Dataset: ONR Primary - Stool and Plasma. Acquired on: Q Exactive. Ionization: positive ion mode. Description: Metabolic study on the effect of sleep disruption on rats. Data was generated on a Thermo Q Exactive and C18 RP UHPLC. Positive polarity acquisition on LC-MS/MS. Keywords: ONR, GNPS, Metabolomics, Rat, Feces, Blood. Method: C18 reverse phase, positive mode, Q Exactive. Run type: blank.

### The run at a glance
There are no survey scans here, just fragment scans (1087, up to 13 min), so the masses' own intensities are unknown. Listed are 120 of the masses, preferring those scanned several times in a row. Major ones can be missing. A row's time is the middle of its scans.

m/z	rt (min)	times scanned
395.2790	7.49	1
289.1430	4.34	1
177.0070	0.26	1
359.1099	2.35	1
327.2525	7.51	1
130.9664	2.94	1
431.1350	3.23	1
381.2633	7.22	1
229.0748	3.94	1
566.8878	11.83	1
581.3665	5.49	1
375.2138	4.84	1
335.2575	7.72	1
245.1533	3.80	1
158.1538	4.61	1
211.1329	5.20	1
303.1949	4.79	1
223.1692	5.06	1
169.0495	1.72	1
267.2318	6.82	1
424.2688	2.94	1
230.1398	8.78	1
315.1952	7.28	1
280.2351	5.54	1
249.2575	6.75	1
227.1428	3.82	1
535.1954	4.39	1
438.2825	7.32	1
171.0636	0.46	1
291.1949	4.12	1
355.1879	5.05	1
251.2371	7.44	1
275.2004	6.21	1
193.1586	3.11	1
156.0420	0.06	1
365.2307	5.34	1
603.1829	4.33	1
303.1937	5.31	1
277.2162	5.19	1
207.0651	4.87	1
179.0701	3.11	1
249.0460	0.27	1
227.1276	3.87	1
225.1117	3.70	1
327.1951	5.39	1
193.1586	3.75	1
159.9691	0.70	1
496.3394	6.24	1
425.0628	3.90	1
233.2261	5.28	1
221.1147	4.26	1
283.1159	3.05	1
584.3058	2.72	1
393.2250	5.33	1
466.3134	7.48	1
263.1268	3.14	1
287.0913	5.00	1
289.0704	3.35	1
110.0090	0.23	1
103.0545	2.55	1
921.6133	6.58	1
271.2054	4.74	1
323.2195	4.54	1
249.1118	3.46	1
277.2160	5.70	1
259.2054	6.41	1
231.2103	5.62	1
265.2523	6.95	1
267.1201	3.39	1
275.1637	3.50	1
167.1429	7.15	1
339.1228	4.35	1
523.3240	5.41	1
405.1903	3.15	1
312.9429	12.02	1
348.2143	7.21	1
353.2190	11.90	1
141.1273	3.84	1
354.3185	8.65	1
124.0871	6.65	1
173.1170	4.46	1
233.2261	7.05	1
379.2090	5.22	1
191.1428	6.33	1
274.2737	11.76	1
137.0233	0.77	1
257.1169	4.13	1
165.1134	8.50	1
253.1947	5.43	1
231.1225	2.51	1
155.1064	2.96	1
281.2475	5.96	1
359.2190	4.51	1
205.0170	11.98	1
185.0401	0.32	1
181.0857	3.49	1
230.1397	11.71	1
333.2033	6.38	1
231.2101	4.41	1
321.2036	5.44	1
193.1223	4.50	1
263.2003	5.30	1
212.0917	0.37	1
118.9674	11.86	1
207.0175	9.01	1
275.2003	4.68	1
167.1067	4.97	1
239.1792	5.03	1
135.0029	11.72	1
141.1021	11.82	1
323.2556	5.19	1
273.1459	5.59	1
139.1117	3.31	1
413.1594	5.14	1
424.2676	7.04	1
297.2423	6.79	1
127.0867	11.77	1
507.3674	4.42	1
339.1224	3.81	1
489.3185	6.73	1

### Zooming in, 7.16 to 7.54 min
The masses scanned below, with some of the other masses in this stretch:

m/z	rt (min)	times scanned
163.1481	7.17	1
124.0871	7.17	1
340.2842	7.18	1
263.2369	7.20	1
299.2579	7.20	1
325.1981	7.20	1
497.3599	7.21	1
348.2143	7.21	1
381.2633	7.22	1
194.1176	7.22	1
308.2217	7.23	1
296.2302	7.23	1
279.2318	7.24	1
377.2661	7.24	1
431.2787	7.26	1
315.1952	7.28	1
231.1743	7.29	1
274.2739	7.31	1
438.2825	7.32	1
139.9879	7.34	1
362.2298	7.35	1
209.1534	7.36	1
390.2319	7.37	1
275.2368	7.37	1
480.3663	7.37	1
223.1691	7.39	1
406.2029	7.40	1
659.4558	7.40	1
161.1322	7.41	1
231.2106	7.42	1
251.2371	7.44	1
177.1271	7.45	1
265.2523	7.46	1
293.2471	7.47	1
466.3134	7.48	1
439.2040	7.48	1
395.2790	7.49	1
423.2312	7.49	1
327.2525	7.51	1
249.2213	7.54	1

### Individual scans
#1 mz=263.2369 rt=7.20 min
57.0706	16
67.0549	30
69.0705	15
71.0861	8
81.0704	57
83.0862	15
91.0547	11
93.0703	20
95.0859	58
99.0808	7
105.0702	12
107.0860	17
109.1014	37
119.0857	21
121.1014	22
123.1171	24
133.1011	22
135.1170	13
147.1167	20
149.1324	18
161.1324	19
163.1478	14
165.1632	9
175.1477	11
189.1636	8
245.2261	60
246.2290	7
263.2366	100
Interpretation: Composition C18H31O+; not identified further.
Peak formulas, by exact mass:
- 57.0706 C4H9+
- 67.0549 C5H7+
- 69.0705 C5H9+
- 71.0861 C5H11+
- 81.0704 C6H9+
- 83.0862 C6H11+
- 91.0547 C7H7+
- 93.0703 C7H9+
- 95.0859 C7H11+
- 99.0808 C6H11O+
- 105.0702 C8H9+
- 107.0860 C8H11+
- 109.1014 C8H13+
- 119.0857 C9H11+
- 121.1014 C9H13+
- 123.1171 C9H15+
- 133.1011 C10H13+
- 135.1170 C10H15+
- 147.1167 C11H15+
- 149.1324 C11H17+
- 161.1324 C12H17+
- 163.1478 C12H19+
- 165.1632 C12H21+ loss of C6H10O
- 175.1477 C13H19+ loss of C5H12O
- 189.1636 C14H21+ loss of C4H10O
- 245.2261 C18H29+ loss of H2O
- 263.2366 C18H31O+ (precursor)

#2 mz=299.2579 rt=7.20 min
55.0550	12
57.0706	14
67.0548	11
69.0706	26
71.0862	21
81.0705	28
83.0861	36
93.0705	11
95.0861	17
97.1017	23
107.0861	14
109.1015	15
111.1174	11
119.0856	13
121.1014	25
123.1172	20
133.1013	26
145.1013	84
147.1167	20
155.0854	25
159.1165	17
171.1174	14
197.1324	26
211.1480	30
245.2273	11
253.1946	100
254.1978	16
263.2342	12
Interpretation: Composition C18H35O3+; not identified further.
Peak formulas, by exact mass:
- 55.0550 C4H7+
- 57.0706 C4H9+
- 67.0548 C5H7+
- 69.0706 C5H9+
- 71.0862 C5H11+
- 81.0705 C6H9+
- 83.0861 C6H11+
- 93.0705 C7H9+
- 95.0861 C7H11+
- 97.1017 C7H13+
- 107.0861 C8H11+
- 109.1015 C8H13+
- 111.1174 C8H15+
- 119.0856 C9H11+
- 121.1014 C9H13+
- 123.1172 C9H15+
- 133.1013 C10H13+
- 145.1013 C11H13+
- 147.1167 C11H15+
- 159.1165 C12H15+
- 245.2273 C18H29+ loss of 3 H2O

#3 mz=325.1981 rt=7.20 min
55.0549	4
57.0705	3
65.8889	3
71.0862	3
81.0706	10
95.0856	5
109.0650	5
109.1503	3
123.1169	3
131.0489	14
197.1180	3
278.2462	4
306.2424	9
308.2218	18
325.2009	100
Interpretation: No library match. Formula: undetermined. Fragments with one fitting formula: 123.1169 C9H15+, 109.0650 C7H9O+, 95.0856 C7H11+.

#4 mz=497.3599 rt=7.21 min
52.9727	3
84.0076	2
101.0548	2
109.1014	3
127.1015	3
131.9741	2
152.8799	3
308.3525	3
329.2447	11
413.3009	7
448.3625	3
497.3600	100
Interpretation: Composition C30H50NaO4+; not identified further. A better scan would help confirm this.

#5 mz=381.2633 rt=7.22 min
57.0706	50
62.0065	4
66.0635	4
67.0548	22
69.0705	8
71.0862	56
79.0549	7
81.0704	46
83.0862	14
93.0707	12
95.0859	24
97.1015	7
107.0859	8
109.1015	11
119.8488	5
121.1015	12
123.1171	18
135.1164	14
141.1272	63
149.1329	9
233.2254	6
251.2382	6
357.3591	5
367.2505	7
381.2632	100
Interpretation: Tentative composition C22H37O5+.
Peak formulas, by exact mass:
- 57.0706 C4H9+
- 67.0548 C5H7+
- 69.0705 C5H9+
- 71.0862 C5H11+
- 79.0549 C6H7+
- 81.0704 C6H9+
- 83.0862 C6H11+
- 93.0707 C7H9+
- 95.0859 C7H11+
- 97.1015 C7H13+
- 107.0859 C8H11+
- 109.1015 C8H13+
- 121.1015 C9H13+
- 123.1171 C9H15+
- 135.1164 C10H15+
- 141.1272 C9H17O+
- 149.1329 C11H17+
- 251.2382 C17H31O+
- 381.2632 C22H37O5+ (precursor)

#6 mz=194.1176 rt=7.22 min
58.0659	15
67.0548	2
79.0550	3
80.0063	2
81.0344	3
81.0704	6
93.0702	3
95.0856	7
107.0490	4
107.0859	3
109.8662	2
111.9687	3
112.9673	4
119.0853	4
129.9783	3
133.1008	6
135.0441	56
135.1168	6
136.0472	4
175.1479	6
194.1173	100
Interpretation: Composition C11H16NO2+; not identified further.
Peak formulas, by exact mass:
- 58.0659 C3H8N+
- 67.0548 C5H7+
- 79.0550 C6H7+
- 81.0344 C5H5O+
- 81.0704 C6H9+
- 93.0702 C7H9+
- 95.0856 C7H11+ loss of C4H5NO2
- 107.0490 C7H7O+ loss of C4H9NO
- 107.0859 C8H11+ loss of C3H5NO2
- 119.0853 C9H11+ loss of C2H5NO2
- 133.1008 C10H13+ loss of CH3NO2
- 135.0441 C8H7O2+ loss of C3H9N
- 135.1168 C10H15+ loss of CHNO2
- 194.1173 C11H16NO2+ (precursor)

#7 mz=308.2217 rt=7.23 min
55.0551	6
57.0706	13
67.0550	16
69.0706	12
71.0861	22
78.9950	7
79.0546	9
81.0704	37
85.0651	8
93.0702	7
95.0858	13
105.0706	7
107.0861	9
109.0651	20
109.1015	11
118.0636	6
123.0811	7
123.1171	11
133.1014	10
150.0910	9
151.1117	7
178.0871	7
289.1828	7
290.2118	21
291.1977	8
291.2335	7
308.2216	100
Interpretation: Composition C18H30NO3+; not identified further.
Peak formulas, by exact mass:
- 55.0551 C4H7+
- 57.0706 C4H9+
- 67.0550 C5H7+
- 69.0706 C5H9+
- 71.0861 C5H11+
- 79.0546 C6H7+
- 81.0704 C6H9+
- 85.0651 C5H9O+
- 93.0702 C7H9+
- 95.0858 C7H11+
- 105.0706 C8H9+
- 107.0861 C8H11+
- 109.0651 C7H9O+
- 109.1015 C8H13+
- 123.0811 C8H11O+
- 123.1171 C9H15+
- 133.1014 C10H13+
- 150.0910 C9H12NO+
- 151.1117 C10H15O+
- 178.0871 C10H12NO2+
- 290.2118 C18H28NO2+ loss of H2O
- 308.2216 C18H30NO3+ (precursor)

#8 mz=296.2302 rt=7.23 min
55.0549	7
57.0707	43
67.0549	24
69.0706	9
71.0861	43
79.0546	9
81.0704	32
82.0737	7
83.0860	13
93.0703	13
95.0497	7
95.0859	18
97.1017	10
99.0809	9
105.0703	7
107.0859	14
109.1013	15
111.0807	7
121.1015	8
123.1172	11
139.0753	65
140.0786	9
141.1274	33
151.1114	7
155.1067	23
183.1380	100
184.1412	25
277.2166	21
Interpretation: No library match. Formula: undetermined. Fragments with one fitting formula: 141.1274 C9H17O+, 99.0809 C6H11O+, 97.1017 C7H13+, 95.0859 C7H11+, 95.0497 C6H7O+, 93.0703 C7H9+, 83.0860 C6H11+, 81.0704 C6H9+, 79.0546 C6H7+, 71.0861 C5H11+.

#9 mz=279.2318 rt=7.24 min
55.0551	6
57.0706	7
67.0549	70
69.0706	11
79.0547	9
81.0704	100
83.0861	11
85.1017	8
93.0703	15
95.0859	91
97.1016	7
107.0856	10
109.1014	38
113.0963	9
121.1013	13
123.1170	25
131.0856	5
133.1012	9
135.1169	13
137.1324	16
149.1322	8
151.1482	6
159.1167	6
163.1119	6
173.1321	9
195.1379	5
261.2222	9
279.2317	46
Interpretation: Composition C18H31O2+; not identified further.
Peak formulas, by exact mass:
- 55.0551 C4H7+
- 57.0706 C4H9+
- 67.0549 C5H7+
- 69.0706 C5H9+
- 79.0547 C6H7+
- 81.0704 C6H9+
- 83.0861 C6H11+
- 85.1017 C6H13+
- 93.0703 C7H9+
- 95.0859 C7H11+
- 97.1016 C7H13+
- 107.0856 C8H11+
- 109.1014 C8H13+
- 113.0963 C7H13O+
- 121.1013 C9H13+
- 123.1170 C9H15+
- 131.0856 C10H11+
- 133.1012 C10H13+
- 135.1169 C10H15+
- 137.1324 C10H17+
- 149.1322 C11H17+
- 151.1482 C11H19+
- 163.1119 C11H15O+
- 195.1379 C12H19O2+ loss of C6H12
- 261.2222 C18H29O+ loss of H2O
- 279.2317 C18H31O2+ (precursor)

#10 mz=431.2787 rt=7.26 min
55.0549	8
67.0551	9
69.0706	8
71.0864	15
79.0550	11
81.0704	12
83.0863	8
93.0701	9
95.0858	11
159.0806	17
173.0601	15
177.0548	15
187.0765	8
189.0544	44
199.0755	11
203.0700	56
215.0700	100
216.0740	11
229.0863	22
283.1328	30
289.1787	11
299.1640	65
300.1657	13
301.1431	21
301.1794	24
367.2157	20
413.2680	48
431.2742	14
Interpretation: Composition C26H39O5+; not identified further.
Peak formulas, by exact mass:
- 55.0549 C4H7+
- 67.0551 C5H7+
- 69.0706 C5H9+
- 71.0864 C5H11+
- 79.0550 C6H7+
- 81.0704 C6H9+
- 83.0863 C6H11+
- 93.0701 C7H9+
- 95.0858 C7H11+
- 159.0806 C11H11O+
- 173.0601 C11H9O2+
- 177.0548 C10H9O3+
- 187.0765 C12H11O2+
- 189.0544 C11H9O3+
- 199.0755 C13H11O2+
- 203.0700 C12H11O3+
- 215.0700 C13H11O3+
- 229.0863 C14H13O3+
- 299.1640 C19H23O3+
- 301.1431 C18H21O4+

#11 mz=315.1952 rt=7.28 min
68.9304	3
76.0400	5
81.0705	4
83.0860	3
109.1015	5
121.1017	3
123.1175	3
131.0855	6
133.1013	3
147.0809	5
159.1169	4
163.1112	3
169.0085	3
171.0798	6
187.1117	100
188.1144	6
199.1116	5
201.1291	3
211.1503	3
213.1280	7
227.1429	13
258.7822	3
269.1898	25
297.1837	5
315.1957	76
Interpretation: Level 3: C20H26O3 | [M+H]+ | 1,4a-dimethyl-9-oxo-7-propan-2-yl-3,4,10,10a-tetrahydro-2H-phenanthrene-1-carboxylic acid or isomer | CC(C)c1ccc2c(c1)C(=O)CC1C(C)(C(=O)O)CCCC21C.
Peak formulas, by exact mass:
- 131.0855 C10H11+
- 147.0809 C10H11O+
- 171.0798 C12H11O+
- 187.1117 C13H15O+
- 199.1116 C14H15O+
- 213.1280 C15H17O+
- 227.1429 C16H19O+ loss of C4H8O2
- 269.1898 C19H25O+ loss of CH2O2
- 315.1957 C20H27O3+ (precursor)

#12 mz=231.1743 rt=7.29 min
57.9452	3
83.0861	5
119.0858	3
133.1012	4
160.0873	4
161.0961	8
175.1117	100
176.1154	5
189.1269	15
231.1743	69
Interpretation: Composition C16H23O+; not identified further.
Peak formulas, by exact mass:
- 83.0861 C6H11+
- 161.0961 C11H13O+ loss of C5H10
- 175.1117 C12H15O+ loss of C4H8
- 189.1269 C13H17O+ loss of C3H6
- 231.1743 C16H23O+ (precursor)

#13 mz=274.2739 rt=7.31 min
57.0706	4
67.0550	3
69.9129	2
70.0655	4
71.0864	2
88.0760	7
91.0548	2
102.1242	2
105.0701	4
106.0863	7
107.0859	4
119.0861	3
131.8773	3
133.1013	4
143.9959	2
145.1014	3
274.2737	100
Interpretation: Composition C16H36NO2+; not identified further.
Peak formulas, by exact mass:
- 57.0706 C4H9+
- 67.0550 C5H7+
- 71.0864 C5H11+
- 107.0859 C8H11+
- 274.2737 C16H36NO2+ (precursor)

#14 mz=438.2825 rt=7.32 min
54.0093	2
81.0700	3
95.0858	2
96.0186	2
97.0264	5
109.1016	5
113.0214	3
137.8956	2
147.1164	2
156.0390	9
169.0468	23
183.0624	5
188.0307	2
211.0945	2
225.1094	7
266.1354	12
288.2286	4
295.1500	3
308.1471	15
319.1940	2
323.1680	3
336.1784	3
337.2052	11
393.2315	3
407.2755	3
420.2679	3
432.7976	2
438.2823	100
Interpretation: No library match. Formula: undetermined. Fragments with one fitting formula: 109.1016 C8H13+, 95.0858 C7H11+, 81.0700 C6H9+.

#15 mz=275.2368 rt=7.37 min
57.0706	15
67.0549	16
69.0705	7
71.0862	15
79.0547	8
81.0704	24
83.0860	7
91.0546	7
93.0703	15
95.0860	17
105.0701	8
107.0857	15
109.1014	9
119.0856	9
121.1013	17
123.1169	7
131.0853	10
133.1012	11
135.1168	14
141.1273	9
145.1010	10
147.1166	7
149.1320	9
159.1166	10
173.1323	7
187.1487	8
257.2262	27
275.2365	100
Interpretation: Composition C19H31O+; not identified further.
Peak formulas, by exact mass:
- 57.0706 C4H9+
- 67.0549 C5H7+
- 69.0705 C5H9+
- 71.0862 C5H11+
- 79.0547 C6H7+
- 81.0704 C6H9+
- 83.0860 C6H11+
- 91.0546 C7H7+
- 93.0703 C7H9+
- 95.0860 C7H11+
- 105.0701 C8H9+
- 107.0857 C8H11+
- 109.1014 C8H13+
- 119.0856 C9H11+
- 121.1013 C9H13+
- 123.1169 C9H15+
- 131.0853 C10H11+
- 133.1012 C10H13+
- 135.1168 C10H15+
- 141.1273 C9H17O+
- 145.1010 C11H13+
- 147.1166 C11H15+
- 149.1320 C11H17+
- 159.1166 C12H15+
- 173.1323 C13H17+
- 187.1487 C14H19+ loss of C5H12O
- 257.2262 C19H29+ loss of H2O
- 275.2365 C19H31O+ (precursor)

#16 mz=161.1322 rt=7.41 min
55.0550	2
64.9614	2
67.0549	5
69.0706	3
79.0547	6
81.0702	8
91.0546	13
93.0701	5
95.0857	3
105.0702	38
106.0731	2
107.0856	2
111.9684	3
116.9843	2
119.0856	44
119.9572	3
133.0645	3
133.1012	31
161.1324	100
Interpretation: Composition C12H17+; not identified further.
Peak formulas, by exact mass:
- 55.0550 C4H7+
- 67.0549 C5H7+ loss of C7H10
- 69.0706 C5H9+ loss of C7H8
- 79.0547 C6H7+ loss of C6H10
- 81.0702 C6H9+ loss of C6H8
- 91.0546 C7H7+ loss of C5H10
- 93.0701 C7H9+ loss of C5H8
- 95.0857 C7H11+ loss of C5H6
- 105.0702 C8H9+ loss of C4H8
- 107.0856 C8H11+ loss of C4H6
- 119.0856 C9H11+ loss of C3H6
- 133.1012 C10H13+ loss of C2H4
- 161.1324 C12H17+ (precursor)

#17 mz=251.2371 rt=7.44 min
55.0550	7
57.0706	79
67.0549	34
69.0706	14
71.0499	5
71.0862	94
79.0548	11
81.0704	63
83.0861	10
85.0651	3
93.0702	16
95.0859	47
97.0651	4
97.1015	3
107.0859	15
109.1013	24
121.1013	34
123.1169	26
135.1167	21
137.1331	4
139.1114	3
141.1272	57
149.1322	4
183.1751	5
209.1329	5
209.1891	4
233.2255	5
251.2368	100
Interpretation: Composition C17H31O+; not identified further.
Peak formulas, by exact mass:
- 55.0550 C4H7+
- 57.0706 C4H9+
- 67.0549 C5H7+
- 69.0706 C5H9+
- 71.0499 C4H7O+
- 71.0862 C5H11+
- 79.0548 C6H7+
- 81.0704 C6H9+
- 83.0861 C6H11+
- 93.0702 C7H9+
- 95.0859 C7H11+
- 97.0651 C6H9O+
- 107.0859 C8H11+
- 109.1013 C8H13+
- 121.1013 C9H13+
- 123.1169 C9H15+
- 135.1167 C10H15+
- 141.1272 C9H17O+
- 183.1751 C12H23O+ loss of C5H8
- 251.2368 C17H31O+ (precursor)

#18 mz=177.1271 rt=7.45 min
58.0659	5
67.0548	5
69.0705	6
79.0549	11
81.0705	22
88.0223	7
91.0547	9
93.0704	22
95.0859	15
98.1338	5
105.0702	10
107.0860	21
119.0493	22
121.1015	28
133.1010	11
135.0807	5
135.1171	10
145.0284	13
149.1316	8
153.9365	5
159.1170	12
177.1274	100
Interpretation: Composition C12H17O+; not identified further.
Peak formulas, by exact mass:
- 67.0548 C5H7+
- 69.0705 C5H9+
- 79.0549 C6H7+ loss of C6H10O
- 81.0705 C6H9+ loss of C6H8O
- 91.0547 C7H7+ loss of C5H10O
- 93.0704 C7H9+ loss of C5H8O
- 95.0859 C7H11+ loss of C5H6O
- 105.0702 C8H9+ loss of C4H8O
- 107.0860 C8H11+ loss of C4H6O
- 119.0493 C8H7O+ loss of C4H10
- 121.1015 C9H13+ loss of C3H4O
- 133.1010 C10H13+ loss of C2H4O
- 135.0807 C9H11O+ loss of C3H6
- 135.1171 C10H15+ loss of C2H2O
- 159.1170 C12H15+ loss of H2O
- 177.1274 C12H17O+ (precursor)

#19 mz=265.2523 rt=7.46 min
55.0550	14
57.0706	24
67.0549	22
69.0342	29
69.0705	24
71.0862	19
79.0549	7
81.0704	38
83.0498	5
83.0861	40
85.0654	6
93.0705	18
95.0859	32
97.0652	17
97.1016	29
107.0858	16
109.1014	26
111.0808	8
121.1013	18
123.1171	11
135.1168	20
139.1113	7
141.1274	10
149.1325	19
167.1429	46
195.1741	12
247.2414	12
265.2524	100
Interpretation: C18H33O+; most likely C18H34O2 as [M+H-H2O]+. No structure assigned. Class: Fatty Acyls.
Peak formulas, by exact mass:
- 55.0550 C4H7+
- 57.0706 C4H9+
- 67.0549 C5H7+
- 69.0342 C4H5O+
- 69.0705 C5H9+
- 71.0862 C5H11+
- 79.0549 C6H7+
- 81.0704 C6H9+
- 83.0498 C5H7O+
- 83.0861 C6H11+
- 85.0654 C5H9O+
- 93.0705 C7H9+
- 95.0859 C7H11+
- 97.0652 C6H9O+
- 97.1016 C7H13+
- 107.0858 C8H11+
- 109.1014 C8H13+
- 111.0808 C7H11O+
- 121.1013 C9H13+
- 123.1171 C9H15+
- 135.1168 C10H15+
- 139.1113 C9H15O+
- 141.1274 C9H17O+
- 149.1325 C11H17+
- 167.1429 C11H19O+ loss of C7H14
- 195.1741 C13H23O+ loss of C5H10
- 265.2524 C18H33O+ (precursor)

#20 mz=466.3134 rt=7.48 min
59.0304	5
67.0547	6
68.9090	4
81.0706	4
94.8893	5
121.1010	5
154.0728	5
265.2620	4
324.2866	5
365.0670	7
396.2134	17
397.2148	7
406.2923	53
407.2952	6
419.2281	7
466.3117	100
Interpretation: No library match. Formula: undetermined. Neutral losses: C2H4O2 to 406.2923. Fragments with one fitting formula: 121.1010 C9H13+, 67.0547 C5H7+.

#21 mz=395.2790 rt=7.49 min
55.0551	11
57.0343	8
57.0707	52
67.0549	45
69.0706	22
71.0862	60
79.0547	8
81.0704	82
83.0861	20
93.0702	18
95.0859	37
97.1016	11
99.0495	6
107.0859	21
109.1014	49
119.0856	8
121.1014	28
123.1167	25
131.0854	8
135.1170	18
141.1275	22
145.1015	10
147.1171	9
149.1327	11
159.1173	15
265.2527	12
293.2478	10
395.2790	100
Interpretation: Composition C23H39O5+; not identified further.
Peak formulas, by exact mass:
- 55.0551 C4H7+
- 57.0343 C3H5O+
- 57.0707 C4H9+
- 67.0549 C5H7+
- 69.0706 C5H9+
- 71.0862 C5H11+
- 79.0547 C6H7+
- 81.0704 C6H9+
- 83.0861 C6H11+
- 93.0702 C7H9+
- 95.0859 C7H11+
- 97.1016 C7H13+
- 107.0859 C8H11+
- 109.1014 C8H13+
- 119.0856 C9H11+
- 121.1014 C9H13+
- 123.1167 C9H15+
- 131.0854 C10H11+
- 135.1170 C10H15+
- 141.1275 C9H17O+
- 145.1015 C11H13+
- 147.1171 C11H15+
- 149.1327 C11H17+
- 159.1173 C12H15+
- 265.2527 C18H33O+
- 293.2478 C19H33O2+
- 395.2790 C23H39O5+ (precursor)

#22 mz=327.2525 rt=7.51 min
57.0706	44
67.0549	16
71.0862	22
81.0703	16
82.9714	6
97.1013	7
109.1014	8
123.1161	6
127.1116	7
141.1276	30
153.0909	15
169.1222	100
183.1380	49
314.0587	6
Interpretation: C19H35O4+; most likely C19H34O4 as [M+H]+. No structure assigned. Class: Fatty Acyls.
Structure candidates for C19H34O4 [M+H]+, most likely first:
- 9,11-dioxononadecanoic acid, CCCCCCCCC(=O)CC(=O)CCCCCCCC(=O)O: 0.15
- none of these: 0.85
Peak formulas, by exact mass:
- 57.0706 C4H9+
- 67.0549 C5H7+
- 71.0862 C5H11+
- 81.0703 C6H9+
- 97.1013 C7H13+
- 109.1014 C8H13+
- 123.1161 C9H15+
- 127.1116 C8H15O+
- 141.1276 C9H17O+
- 153.0909 C9H13O2+
- 169.1222 C10H17O2+
- 183.1380 C11H19O2+

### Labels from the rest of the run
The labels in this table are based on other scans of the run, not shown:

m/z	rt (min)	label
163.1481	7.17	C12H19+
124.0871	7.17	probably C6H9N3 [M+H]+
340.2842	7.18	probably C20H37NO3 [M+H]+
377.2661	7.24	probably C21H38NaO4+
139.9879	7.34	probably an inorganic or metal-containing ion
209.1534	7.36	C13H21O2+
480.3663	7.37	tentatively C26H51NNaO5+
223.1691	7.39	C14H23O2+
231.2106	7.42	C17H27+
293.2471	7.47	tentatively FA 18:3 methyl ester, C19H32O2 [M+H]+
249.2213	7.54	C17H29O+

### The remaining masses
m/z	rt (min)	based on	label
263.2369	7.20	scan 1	C18H31O+
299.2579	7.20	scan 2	C18H35O3+
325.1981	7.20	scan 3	no label
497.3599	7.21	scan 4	probably C30H50NaO4+
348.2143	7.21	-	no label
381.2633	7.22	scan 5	tentatively C22H37O5+
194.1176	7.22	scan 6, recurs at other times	C11H16NO2+ (perhaps background, or a peak's tail)
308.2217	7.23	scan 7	C18H30NO3+
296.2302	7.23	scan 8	no label
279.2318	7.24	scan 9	C18H31O2+
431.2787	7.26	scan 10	C26H39O5+
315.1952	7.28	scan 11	tentatively 1,4a-dimethyl-9-oxo-7-propan-2-yl-3,4,10,10a-tetrahydro-2H-phenanthrene-1-carboxylic acid or an isomer, C20H26O3 [M+H]+
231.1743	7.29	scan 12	C16H23O+
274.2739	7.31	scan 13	C16H36NO2+
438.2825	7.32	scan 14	no label
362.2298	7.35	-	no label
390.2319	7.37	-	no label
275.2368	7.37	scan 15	C19H31O+
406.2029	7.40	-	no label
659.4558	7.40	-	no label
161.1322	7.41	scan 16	C12H17+
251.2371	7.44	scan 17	C17H31O+
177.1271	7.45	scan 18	C12H17O+
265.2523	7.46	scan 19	probably C18H34O2 [M+H-H2O]+
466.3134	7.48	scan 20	no label
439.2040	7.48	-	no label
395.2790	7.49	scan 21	C23H39O5+
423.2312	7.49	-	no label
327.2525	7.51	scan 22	probably C19H34O4 [M+H]+